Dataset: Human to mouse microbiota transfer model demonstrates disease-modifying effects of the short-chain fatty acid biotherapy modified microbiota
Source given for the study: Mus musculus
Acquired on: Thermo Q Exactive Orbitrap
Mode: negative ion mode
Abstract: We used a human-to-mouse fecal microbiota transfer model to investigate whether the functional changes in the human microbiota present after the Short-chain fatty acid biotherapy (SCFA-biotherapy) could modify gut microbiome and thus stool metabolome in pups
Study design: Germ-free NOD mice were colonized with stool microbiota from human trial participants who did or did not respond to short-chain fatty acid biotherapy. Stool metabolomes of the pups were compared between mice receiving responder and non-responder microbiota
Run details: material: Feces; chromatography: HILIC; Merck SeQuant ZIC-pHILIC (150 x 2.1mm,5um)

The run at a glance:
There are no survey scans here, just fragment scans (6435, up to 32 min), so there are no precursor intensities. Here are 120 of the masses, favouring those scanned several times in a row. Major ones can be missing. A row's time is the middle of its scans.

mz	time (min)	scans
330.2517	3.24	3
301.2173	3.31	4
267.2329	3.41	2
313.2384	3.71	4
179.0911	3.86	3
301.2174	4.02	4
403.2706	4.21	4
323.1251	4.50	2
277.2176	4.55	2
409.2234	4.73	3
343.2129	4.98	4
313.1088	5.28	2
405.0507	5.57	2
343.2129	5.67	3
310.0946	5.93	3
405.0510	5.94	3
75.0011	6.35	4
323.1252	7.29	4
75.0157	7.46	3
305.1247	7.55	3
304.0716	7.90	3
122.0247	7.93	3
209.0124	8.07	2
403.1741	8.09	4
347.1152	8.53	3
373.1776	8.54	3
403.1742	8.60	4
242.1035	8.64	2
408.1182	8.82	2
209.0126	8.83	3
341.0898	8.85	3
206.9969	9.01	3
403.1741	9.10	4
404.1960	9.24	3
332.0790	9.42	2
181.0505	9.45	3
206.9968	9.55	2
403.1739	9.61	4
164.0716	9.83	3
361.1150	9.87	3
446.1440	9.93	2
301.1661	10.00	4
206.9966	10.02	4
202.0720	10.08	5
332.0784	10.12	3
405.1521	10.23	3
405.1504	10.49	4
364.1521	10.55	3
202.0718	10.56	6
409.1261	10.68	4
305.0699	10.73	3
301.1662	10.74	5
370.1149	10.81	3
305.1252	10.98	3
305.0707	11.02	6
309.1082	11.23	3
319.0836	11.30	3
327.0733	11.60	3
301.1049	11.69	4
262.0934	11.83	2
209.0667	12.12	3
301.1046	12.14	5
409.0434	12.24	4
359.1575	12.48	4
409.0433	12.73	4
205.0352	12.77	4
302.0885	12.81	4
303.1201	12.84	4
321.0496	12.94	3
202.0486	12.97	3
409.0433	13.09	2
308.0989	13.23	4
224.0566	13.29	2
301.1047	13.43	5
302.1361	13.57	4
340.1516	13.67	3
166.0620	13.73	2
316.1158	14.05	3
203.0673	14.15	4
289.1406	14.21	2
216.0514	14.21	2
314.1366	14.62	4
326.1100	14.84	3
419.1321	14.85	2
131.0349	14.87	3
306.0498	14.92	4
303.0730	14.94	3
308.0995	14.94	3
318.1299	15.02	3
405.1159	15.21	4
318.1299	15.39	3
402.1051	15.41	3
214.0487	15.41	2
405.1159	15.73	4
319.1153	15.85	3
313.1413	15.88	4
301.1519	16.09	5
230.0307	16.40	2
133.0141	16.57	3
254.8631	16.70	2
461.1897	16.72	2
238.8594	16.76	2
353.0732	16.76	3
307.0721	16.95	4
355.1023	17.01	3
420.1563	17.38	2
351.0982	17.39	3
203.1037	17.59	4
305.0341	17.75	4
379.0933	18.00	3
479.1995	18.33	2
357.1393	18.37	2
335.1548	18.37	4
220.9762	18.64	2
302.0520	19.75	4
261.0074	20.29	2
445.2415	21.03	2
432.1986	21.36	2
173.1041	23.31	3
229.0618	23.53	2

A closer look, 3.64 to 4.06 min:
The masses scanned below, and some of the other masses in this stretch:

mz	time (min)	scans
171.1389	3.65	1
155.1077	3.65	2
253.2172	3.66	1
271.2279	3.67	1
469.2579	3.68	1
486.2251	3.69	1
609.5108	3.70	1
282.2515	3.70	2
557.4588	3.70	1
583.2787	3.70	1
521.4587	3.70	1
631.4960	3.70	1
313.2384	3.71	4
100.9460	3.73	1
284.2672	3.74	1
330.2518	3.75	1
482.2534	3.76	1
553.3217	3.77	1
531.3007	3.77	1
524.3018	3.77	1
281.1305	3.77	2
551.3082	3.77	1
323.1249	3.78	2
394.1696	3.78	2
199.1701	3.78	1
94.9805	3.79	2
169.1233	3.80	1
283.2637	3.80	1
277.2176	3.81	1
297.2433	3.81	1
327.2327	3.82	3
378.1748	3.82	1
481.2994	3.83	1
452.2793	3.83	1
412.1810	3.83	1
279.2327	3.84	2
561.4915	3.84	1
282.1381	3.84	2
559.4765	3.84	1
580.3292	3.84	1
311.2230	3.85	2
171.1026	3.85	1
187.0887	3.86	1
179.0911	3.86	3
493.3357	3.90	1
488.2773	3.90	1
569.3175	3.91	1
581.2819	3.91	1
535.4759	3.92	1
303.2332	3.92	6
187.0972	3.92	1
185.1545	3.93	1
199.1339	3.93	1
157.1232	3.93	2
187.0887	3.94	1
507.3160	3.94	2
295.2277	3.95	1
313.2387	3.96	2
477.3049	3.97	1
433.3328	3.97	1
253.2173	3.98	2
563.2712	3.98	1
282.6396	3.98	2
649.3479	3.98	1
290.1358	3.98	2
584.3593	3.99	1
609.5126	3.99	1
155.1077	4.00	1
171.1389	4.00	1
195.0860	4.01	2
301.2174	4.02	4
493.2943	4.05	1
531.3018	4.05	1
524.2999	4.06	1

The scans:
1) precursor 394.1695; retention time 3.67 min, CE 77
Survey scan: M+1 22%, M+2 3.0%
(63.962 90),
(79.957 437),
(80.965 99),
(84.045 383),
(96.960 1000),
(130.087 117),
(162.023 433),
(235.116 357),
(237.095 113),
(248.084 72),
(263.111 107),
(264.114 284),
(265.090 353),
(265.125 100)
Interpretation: Ranked ion formulas (unconfirmed): C20H28NO5S- 0.67. Top candidate: [M-H]- of C20H29NO5S. If C20H28NO5S-: assigned ions: 265.125 C15H21O2S-, 265.090 C14H17O3S-, 263.111 C15H19O2S-, 237.095 C13H17O2S-, 235.116 C14H19OS-, 162.023 C5H8NO3S-, 130.087 C6H12NO2-, 96.960 HO4S-, 84.045 C4H6NO-, 80.965 HO3S-.

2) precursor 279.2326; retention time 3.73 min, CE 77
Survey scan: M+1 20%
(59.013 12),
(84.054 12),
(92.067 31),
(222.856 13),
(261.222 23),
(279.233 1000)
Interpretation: Ion formula C18H31O2-; adduct and structure open.

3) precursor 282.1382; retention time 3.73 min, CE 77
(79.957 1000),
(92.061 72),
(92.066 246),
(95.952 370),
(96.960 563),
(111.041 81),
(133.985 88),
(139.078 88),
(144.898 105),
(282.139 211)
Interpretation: Tentative composition C11H24NO5S-. Estimated probability 0.61. The spectrum may be mixed.
Annotated peaks: m/z 282.139 precursor; m/z 96.960 HO4S-

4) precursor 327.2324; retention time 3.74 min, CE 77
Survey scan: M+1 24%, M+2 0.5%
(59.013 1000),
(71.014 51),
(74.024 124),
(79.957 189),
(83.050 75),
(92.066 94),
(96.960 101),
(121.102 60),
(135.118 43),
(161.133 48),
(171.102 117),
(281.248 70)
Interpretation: A weak lead: FA 22:6, C22H32O2, [M-H]-. Estimated probability 0.61.
Annotated peaks: m/z 161.133 C12H17-; m/z 135.118 C10H15-; m/z 121.102 C9H13-; m/z 83.050 C5H7O-; m/z 71.014 C3H3O2-; m/z 59.013 C2H3O2-

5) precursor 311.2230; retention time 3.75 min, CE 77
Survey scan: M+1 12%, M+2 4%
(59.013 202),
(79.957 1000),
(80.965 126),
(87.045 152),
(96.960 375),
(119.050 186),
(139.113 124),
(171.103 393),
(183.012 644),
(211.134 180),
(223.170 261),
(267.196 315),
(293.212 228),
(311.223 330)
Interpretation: C18H31O4-; most likely C18H32O4 as [M-H]-. No structure assigned.

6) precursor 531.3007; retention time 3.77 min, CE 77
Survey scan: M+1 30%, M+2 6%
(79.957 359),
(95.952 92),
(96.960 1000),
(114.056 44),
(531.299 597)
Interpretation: C27H47O8S-; most likely C27H48O8S as [M-H]-. No structure assigned. Estimated probability 0.95. Class: Steroids and steroid derivatives.
Chance of each structure for C27H48O8S [M-H]-: CC(C)C(O)CCC(C)C1CC(OS(=O)(=O)O)C2C3CC(O)C4(O)CC(O)CCC4(C)C3CCC12C: 0.07; 5b-Cyprinol sulfate, CC(CCCC(CO)COS(=O)(=O)O)C1CCC2C3C(O)CC4CC(O)CCC4(C)C3CC(O)C12C: 0.07; CC(C)CCCC(C)C1C(OS(=O)(=O)O)C(O)C2C3CC(O)C4(O)CC(O)CCC4(C)C3CCC21C: 0.05; CC(CCCC(CO)COS(=O)(=O)O)C1CCC2C3C(O)CC4CC(O)CCC4(C)C3C(O)CC12C: 0.03; none of these: 0.78
Annotated peaks: m/z 531.299 precursor; m/z 96.960 HO4S-

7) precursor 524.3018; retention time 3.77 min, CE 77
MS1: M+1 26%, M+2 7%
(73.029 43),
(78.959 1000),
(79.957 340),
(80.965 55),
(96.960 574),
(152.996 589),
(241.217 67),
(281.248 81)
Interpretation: A weak lead: LPS 18:0, C24H48NO9P, [M-H]-. Estimated probability 0.61.
Annotated peaks: m/z 281.248 C18H33O2-; m/z 241.217 C15H29O2-; m/z 152.996 C3H6O5P-; m/z 78.959 O3P-; m/z 73.029 C3H5O2-

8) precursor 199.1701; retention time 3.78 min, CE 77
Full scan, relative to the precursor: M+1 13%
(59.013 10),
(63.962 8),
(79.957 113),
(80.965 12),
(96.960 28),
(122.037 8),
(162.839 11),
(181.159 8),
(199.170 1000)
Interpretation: C12H23O2-; most likely C12H24O2 as [M-H]-. No structure assigned.

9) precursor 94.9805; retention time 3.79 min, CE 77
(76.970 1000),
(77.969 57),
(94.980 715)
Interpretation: Likely inorganic or metal-containing ion. This scan alone may not settle the call. Estimated probability 0.78.

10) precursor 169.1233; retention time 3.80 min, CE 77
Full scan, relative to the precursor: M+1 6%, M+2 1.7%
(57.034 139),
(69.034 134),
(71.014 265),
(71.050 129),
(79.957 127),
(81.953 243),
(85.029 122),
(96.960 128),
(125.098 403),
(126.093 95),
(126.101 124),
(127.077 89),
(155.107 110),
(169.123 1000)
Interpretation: C10H17O2-; most likely C10H18O2 as [M-H]-. No structure assigned. Estimated probability 0.77.
Annotated peaks: m/z 169.123 precursor; m/z 155.107 C9H15O2-; m/z 127.077 C7H11O2-; m/z 125.098 C8H13O-; m/z 85.029 C4H5O2-; m/z 71.050 C4H7O-; m/z 71.014 C3H3O2-; m/z 69.034 C4H5O-; m/z 57.034 C3H5O-

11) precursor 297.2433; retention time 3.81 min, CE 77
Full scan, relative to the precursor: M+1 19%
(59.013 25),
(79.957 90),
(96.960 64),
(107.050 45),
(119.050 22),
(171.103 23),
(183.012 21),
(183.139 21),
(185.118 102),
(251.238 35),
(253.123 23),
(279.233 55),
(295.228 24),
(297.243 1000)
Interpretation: Ion formula C18H33O3-; adduct and structure open. Estimated probability 1.00. Class: Fatty Acyls.
Annotated peaks: m/z 297.243 precursor; m/z 279.233 C18H31O2-; m/z 251.238 C17H31O-; m/z 185.118 C10H17O3-; m/z 183.139 C11H19O2-; m/z 171.103 C9H15O3-; m/z 119.050 C8H7O-; m/z 107.050 C7H7O-; m/z 59.013 C2H3O2-

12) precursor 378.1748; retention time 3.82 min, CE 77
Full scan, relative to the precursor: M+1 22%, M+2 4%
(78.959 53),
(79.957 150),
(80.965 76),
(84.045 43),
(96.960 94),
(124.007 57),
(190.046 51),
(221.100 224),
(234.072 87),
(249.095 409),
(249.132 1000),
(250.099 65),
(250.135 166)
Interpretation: C20H28NO4S-; most likely C20H29NO4S as [M-H]-. No structure assigned. Estimated probability 0.88.
Annotated peaks: m/z 249.132 C15H21OS-; m/z 249.095 C14H17O2S-; m/z 221.100 C13H17OS-; m/z 124.007 C2H6NO3S-; m/z 96.960 HO4S-; m/z 84.045 C4H6NO-; m/z 80.965 HO3S-

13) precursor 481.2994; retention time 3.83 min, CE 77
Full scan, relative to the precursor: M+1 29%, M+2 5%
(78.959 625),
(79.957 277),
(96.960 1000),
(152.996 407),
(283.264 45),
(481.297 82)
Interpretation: Tentative composition C27H45O5S-. This spectrum alone may not be enough to confirm it. Estimated probability 0.80.
Chance of each structure for C27H46O5S [M-H]-: larsucosterol, CC(CCCC(C)(C)O)C1CCC2C3CC=C4CC(OS(=O)(=O)O)CCC4(C)C3CCC12C: 0.31; hydroxycholesterol 3-sulfate, CC(C)C(O)CCC(C)C1CCC2C3CC=C4CC(OS(=O)(=O)O)CCC4(C)C3CCC12C: 0.04; CC(C)CCCC(C)C1CCC2C3CC4OC45CC(OS(=O)(=O)O)CCC5(C)C3CCC12C: 0.04; hydroxycholesterol 24-sulfate, CC(C)C(CCC(C)C1CCC2C3CC=C4CC(O)CCC4(C)C3CCC12C)OS(=O)(=O)O: 0.03; none of these: 0.58
Annotated peaks: m/z 481.297 precursor; m/z 283.264 C18H35O2-; m/z 96.960 HO4S-

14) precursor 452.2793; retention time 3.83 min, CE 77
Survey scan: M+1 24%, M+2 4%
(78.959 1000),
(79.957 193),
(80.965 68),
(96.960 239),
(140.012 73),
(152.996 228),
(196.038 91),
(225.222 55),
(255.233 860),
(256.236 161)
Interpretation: [M-H]- of LPE 16:0, C21H44NO7P (rule-based lipid annotation).
Annotated peaks: m/z 255.233 C16H31O2-; m/z 225.222 C15H29O-; m/z 196.038 C5H11NO5P-; m/z 152.996 C3H6O5P-; m/z 140.012 C2H7NO4P-; m/z 78.959 O3P-

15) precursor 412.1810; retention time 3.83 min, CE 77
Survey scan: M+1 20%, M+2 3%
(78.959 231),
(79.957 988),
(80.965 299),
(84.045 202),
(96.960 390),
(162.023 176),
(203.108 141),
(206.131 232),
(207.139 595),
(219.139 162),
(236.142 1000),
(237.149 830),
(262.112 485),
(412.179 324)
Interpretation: By mass alone: 84.045 C4H6NO-. Ranked ion formulas (unconfirmed): C20H30NO6S- 0.41.

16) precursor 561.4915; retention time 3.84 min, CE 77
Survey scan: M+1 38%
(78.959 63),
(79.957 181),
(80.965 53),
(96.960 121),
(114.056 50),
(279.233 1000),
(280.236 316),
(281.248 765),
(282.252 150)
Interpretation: Tentative composition C36H65O4-. Estimated probability 0.82. Class: Fatty Acyls.
Annotated peaks: m/z 281.248 C18H33O2-; m/z 279.233 C18H31O2-

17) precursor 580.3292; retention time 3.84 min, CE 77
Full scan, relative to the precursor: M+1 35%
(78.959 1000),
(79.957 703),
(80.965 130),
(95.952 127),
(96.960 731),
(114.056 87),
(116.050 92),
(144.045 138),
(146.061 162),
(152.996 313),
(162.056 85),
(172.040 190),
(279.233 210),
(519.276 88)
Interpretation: By mass alone: 116.050 C8H6N-, 114.056 C5H8NO2-.

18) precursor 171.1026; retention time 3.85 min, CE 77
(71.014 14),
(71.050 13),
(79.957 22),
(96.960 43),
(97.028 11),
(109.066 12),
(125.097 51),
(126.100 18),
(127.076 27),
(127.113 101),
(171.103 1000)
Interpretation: Ion formula C9H15O3-; adduct and structure open. Estimated probability 1.00.
Annotated peaks: m/z 171.103 precursor; m/z 127.113 C8H15O-; m/z 127.076 C7H11O2-; m/z 125.097 C8H13O-; m/z 109.066 C7H9O-; m/z 97.028 C5H5O2-; m/z 71.050 C4H7O-; m/z 71.014 C3H3O2-

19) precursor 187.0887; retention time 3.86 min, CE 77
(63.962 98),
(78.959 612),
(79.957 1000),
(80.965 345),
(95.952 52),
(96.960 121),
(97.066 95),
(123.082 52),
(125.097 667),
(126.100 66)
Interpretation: By mass alone: 125.097 C8H13O-, 123.082 C8H11O-, 97.066 C6H9O-. The spectrum may be mixed.

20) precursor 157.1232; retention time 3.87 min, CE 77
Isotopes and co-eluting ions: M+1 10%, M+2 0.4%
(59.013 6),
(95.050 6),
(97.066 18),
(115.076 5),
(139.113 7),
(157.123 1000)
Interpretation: C9H17O2-; most likely C9H18O2 as [M-H]-. No structure assigned. Estimated probability 0.94.
Annotated peaks: m/z 157.123 precursor; m/z 139.113 C9H15O-; m/z 115.076 C6H11O2-; m/z 97.066 C6H9O-; m/z 95.050 C6H7O-; m/z 59.013 C2H3O2-

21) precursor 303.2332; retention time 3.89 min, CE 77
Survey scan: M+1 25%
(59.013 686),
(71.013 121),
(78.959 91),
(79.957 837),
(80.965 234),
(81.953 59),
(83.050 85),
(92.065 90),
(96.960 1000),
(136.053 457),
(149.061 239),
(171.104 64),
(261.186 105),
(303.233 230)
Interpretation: Tentative composition C20H31O2-. Some main peaks are unassigned, so the spectrum may be mixed.

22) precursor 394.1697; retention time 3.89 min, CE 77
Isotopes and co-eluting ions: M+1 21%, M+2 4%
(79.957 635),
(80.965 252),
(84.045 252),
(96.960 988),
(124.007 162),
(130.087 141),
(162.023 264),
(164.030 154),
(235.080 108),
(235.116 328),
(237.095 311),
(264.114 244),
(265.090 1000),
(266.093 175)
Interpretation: By mass alone: 130.087 C6H12NO2-, 84.045 C4H6NO-. Ranked ion formulas (unconfirmed): C20H28NO5S- 0.49.

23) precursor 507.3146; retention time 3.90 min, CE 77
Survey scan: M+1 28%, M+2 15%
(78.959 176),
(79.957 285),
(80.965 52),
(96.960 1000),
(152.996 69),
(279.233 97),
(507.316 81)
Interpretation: C29H47O5S-; most likely C29H48O5S as [M-H]-. No structure assigned. Estimated probability 0.98.
Annotated peaks: m/z 507.316 precursor; m/z 279.233 C18H31O2-; m/z 96.960 HO4S-

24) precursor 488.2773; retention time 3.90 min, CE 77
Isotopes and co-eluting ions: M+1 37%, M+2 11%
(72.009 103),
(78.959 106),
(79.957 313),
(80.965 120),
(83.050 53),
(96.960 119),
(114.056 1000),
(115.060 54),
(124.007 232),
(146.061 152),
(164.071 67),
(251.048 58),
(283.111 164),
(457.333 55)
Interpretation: By mass alone: 114.056 C5H8NO2-, 83.050 C5H7O-, 72.009 C2H2NO2-.

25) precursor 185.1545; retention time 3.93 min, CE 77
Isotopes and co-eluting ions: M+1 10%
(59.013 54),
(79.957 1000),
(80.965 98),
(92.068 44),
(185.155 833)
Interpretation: Ion formula C11H21O2-; adduct and structure open. Some main peaks are unassigned, so the spectrum may be mixed.

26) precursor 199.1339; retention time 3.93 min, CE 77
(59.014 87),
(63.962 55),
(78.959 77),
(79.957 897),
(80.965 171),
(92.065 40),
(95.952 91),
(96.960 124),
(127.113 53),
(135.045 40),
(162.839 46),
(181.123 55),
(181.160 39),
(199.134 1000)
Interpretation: Tentative composition C11H19O3-. The spectrum may be mixed.

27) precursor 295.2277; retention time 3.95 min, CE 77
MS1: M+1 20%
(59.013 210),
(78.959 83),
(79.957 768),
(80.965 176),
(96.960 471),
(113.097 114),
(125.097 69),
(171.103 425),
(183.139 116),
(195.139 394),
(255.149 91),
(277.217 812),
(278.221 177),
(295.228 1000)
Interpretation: C18H31O3-; most likely C18H32O3 as [M-H]-. No structure assigned. Estimated probability 0.99.
Annotated peaks: m/z 295.228 precursor; m/z 277.217 C18H29O2-; m/z 195.139 C12H19O2-; m/z 183.139 C11H19O2-; m/z 171.103 C9H15O3-; m/z 125.097 C8H13O-; m/z 113.097 C7H13O-; m/z 59.013 C2H3O2-

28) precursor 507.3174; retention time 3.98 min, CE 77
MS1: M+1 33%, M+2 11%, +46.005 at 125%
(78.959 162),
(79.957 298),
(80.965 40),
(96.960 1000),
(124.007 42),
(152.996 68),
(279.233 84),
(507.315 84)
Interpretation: C29H47O5S-; most likely C29H48O5S as [M-H]-. No structure assigned. Estimated probability 0.98.
Annotated peaks: m/z 507.315 precursor; m/z 279.233 C18H31O2-; m/z 96.960 HO4S-

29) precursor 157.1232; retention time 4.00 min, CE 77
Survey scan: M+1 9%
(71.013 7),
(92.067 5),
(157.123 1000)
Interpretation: C9H17O2-; most likely C9H18O2 as [M-H]-. No structure assigned. This scan alone may not settle the call. Estimated probability 0.87.
Annotated peaks: m/z 157.123 precursor; m/z 71.013 C3H3O2-

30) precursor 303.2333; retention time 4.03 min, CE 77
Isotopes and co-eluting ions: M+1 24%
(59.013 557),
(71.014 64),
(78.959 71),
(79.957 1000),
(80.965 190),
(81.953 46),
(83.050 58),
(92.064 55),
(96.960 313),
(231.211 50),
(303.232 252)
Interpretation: Tentative composition C20H31O2-. Some main peaks are unassigned, so the spectrum may be mixed.

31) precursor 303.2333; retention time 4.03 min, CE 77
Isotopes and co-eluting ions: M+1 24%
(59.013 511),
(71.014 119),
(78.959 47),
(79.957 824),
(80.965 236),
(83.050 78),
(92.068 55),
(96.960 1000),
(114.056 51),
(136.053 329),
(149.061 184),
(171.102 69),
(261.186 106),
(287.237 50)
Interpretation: Tentative composition C20H31O2-. Some main peaks are unassigned, so the spectrum may be mixed.

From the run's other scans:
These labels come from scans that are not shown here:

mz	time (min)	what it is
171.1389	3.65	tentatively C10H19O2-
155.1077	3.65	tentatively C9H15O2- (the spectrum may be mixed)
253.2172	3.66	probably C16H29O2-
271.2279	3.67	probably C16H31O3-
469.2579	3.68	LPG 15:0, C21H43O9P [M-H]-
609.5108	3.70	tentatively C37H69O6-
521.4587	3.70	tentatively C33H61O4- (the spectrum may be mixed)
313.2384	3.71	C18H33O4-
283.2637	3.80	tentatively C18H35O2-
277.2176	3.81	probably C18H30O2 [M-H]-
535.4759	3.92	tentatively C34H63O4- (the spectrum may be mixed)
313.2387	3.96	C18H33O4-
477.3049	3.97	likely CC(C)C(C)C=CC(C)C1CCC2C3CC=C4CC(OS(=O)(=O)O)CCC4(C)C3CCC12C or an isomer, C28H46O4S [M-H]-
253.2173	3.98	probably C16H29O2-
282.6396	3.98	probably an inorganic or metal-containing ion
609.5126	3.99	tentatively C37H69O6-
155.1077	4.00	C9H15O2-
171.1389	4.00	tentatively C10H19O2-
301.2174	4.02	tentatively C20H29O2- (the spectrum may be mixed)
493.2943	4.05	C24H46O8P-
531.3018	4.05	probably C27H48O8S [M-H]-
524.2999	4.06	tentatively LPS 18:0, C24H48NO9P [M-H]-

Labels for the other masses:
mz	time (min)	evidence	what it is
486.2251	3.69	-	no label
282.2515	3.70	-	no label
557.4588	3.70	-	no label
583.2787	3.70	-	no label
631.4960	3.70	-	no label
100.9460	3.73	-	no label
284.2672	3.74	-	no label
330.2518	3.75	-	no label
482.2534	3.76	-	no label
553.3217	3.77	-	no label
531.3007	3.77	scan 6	probably C27H48O8S [M-H]-
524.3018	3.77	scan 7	tentatively LPS 18:0, C24H48NO9P [M-H]-
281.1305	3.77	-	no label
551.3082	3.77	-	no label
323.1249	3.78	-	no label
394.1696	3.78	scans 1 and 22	no label
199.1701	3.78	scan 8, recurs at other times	probably C12H24O2 [M-H]- (perhaps background, or a peak's tail)
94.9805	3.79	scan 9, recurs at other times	probably an inorganic or metal-containing ion (perhaps background, or a peak's tail)
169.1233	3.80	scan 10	probably C10H18O2 [M-H]-
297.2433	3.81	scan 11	C18H33O3-
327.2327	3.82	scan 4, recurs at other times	tentatively FA 22:6, C22H32O2 [M-H]- (perhaps background, or a peak's tail)
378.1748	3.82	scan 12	probably C20H29NO4S [M-H]-
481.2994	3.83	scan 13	tentatively C27H45O5S-
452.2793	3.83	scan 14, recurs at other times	LPE 16:0, C21H44NO7P [M-H]- (perhaps background, or a peak's tail)
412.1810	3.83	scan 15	no label
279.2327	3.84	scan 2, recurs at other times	probably C18H31O2- (perhaps background, or a peak's tail)
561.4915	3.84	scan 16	tentatively C36H65O4-
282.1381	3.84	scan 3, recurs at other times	tentatively C11H24NO5S- (the spectrum may be mixed) (perhaps background, or a peak's tail)
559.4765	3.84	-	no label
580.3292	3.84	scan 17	no label
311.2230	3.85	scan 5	probably C18H32O4 [M-H]-
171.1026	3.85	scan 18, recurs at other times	C9H15O3- (perhaps background, or a peak's tail)
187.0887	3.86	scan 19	no label
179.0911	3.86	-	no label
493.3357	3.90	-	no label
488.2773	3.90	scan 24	no label
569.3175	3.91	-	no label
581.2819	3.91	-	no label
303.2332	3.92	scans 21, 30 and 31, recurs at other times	tentatively C20H31O2- (the spectrum may be mixed) (perhaps background, or a peak's tail)
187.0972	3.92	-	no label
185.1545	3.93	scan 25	probably C11H21O2- (the spectrum may be mixed)
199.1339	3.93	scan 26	tentatively C11H19O3- (the spectrum may be mixed)
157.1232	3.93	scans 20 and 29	probably C9H18O2 [M-H]-
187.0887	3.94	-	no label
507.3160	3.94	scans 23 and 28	probably C29H48O5S [M-H]-
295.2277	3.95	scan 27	probably C18H32O3 [M-H]-
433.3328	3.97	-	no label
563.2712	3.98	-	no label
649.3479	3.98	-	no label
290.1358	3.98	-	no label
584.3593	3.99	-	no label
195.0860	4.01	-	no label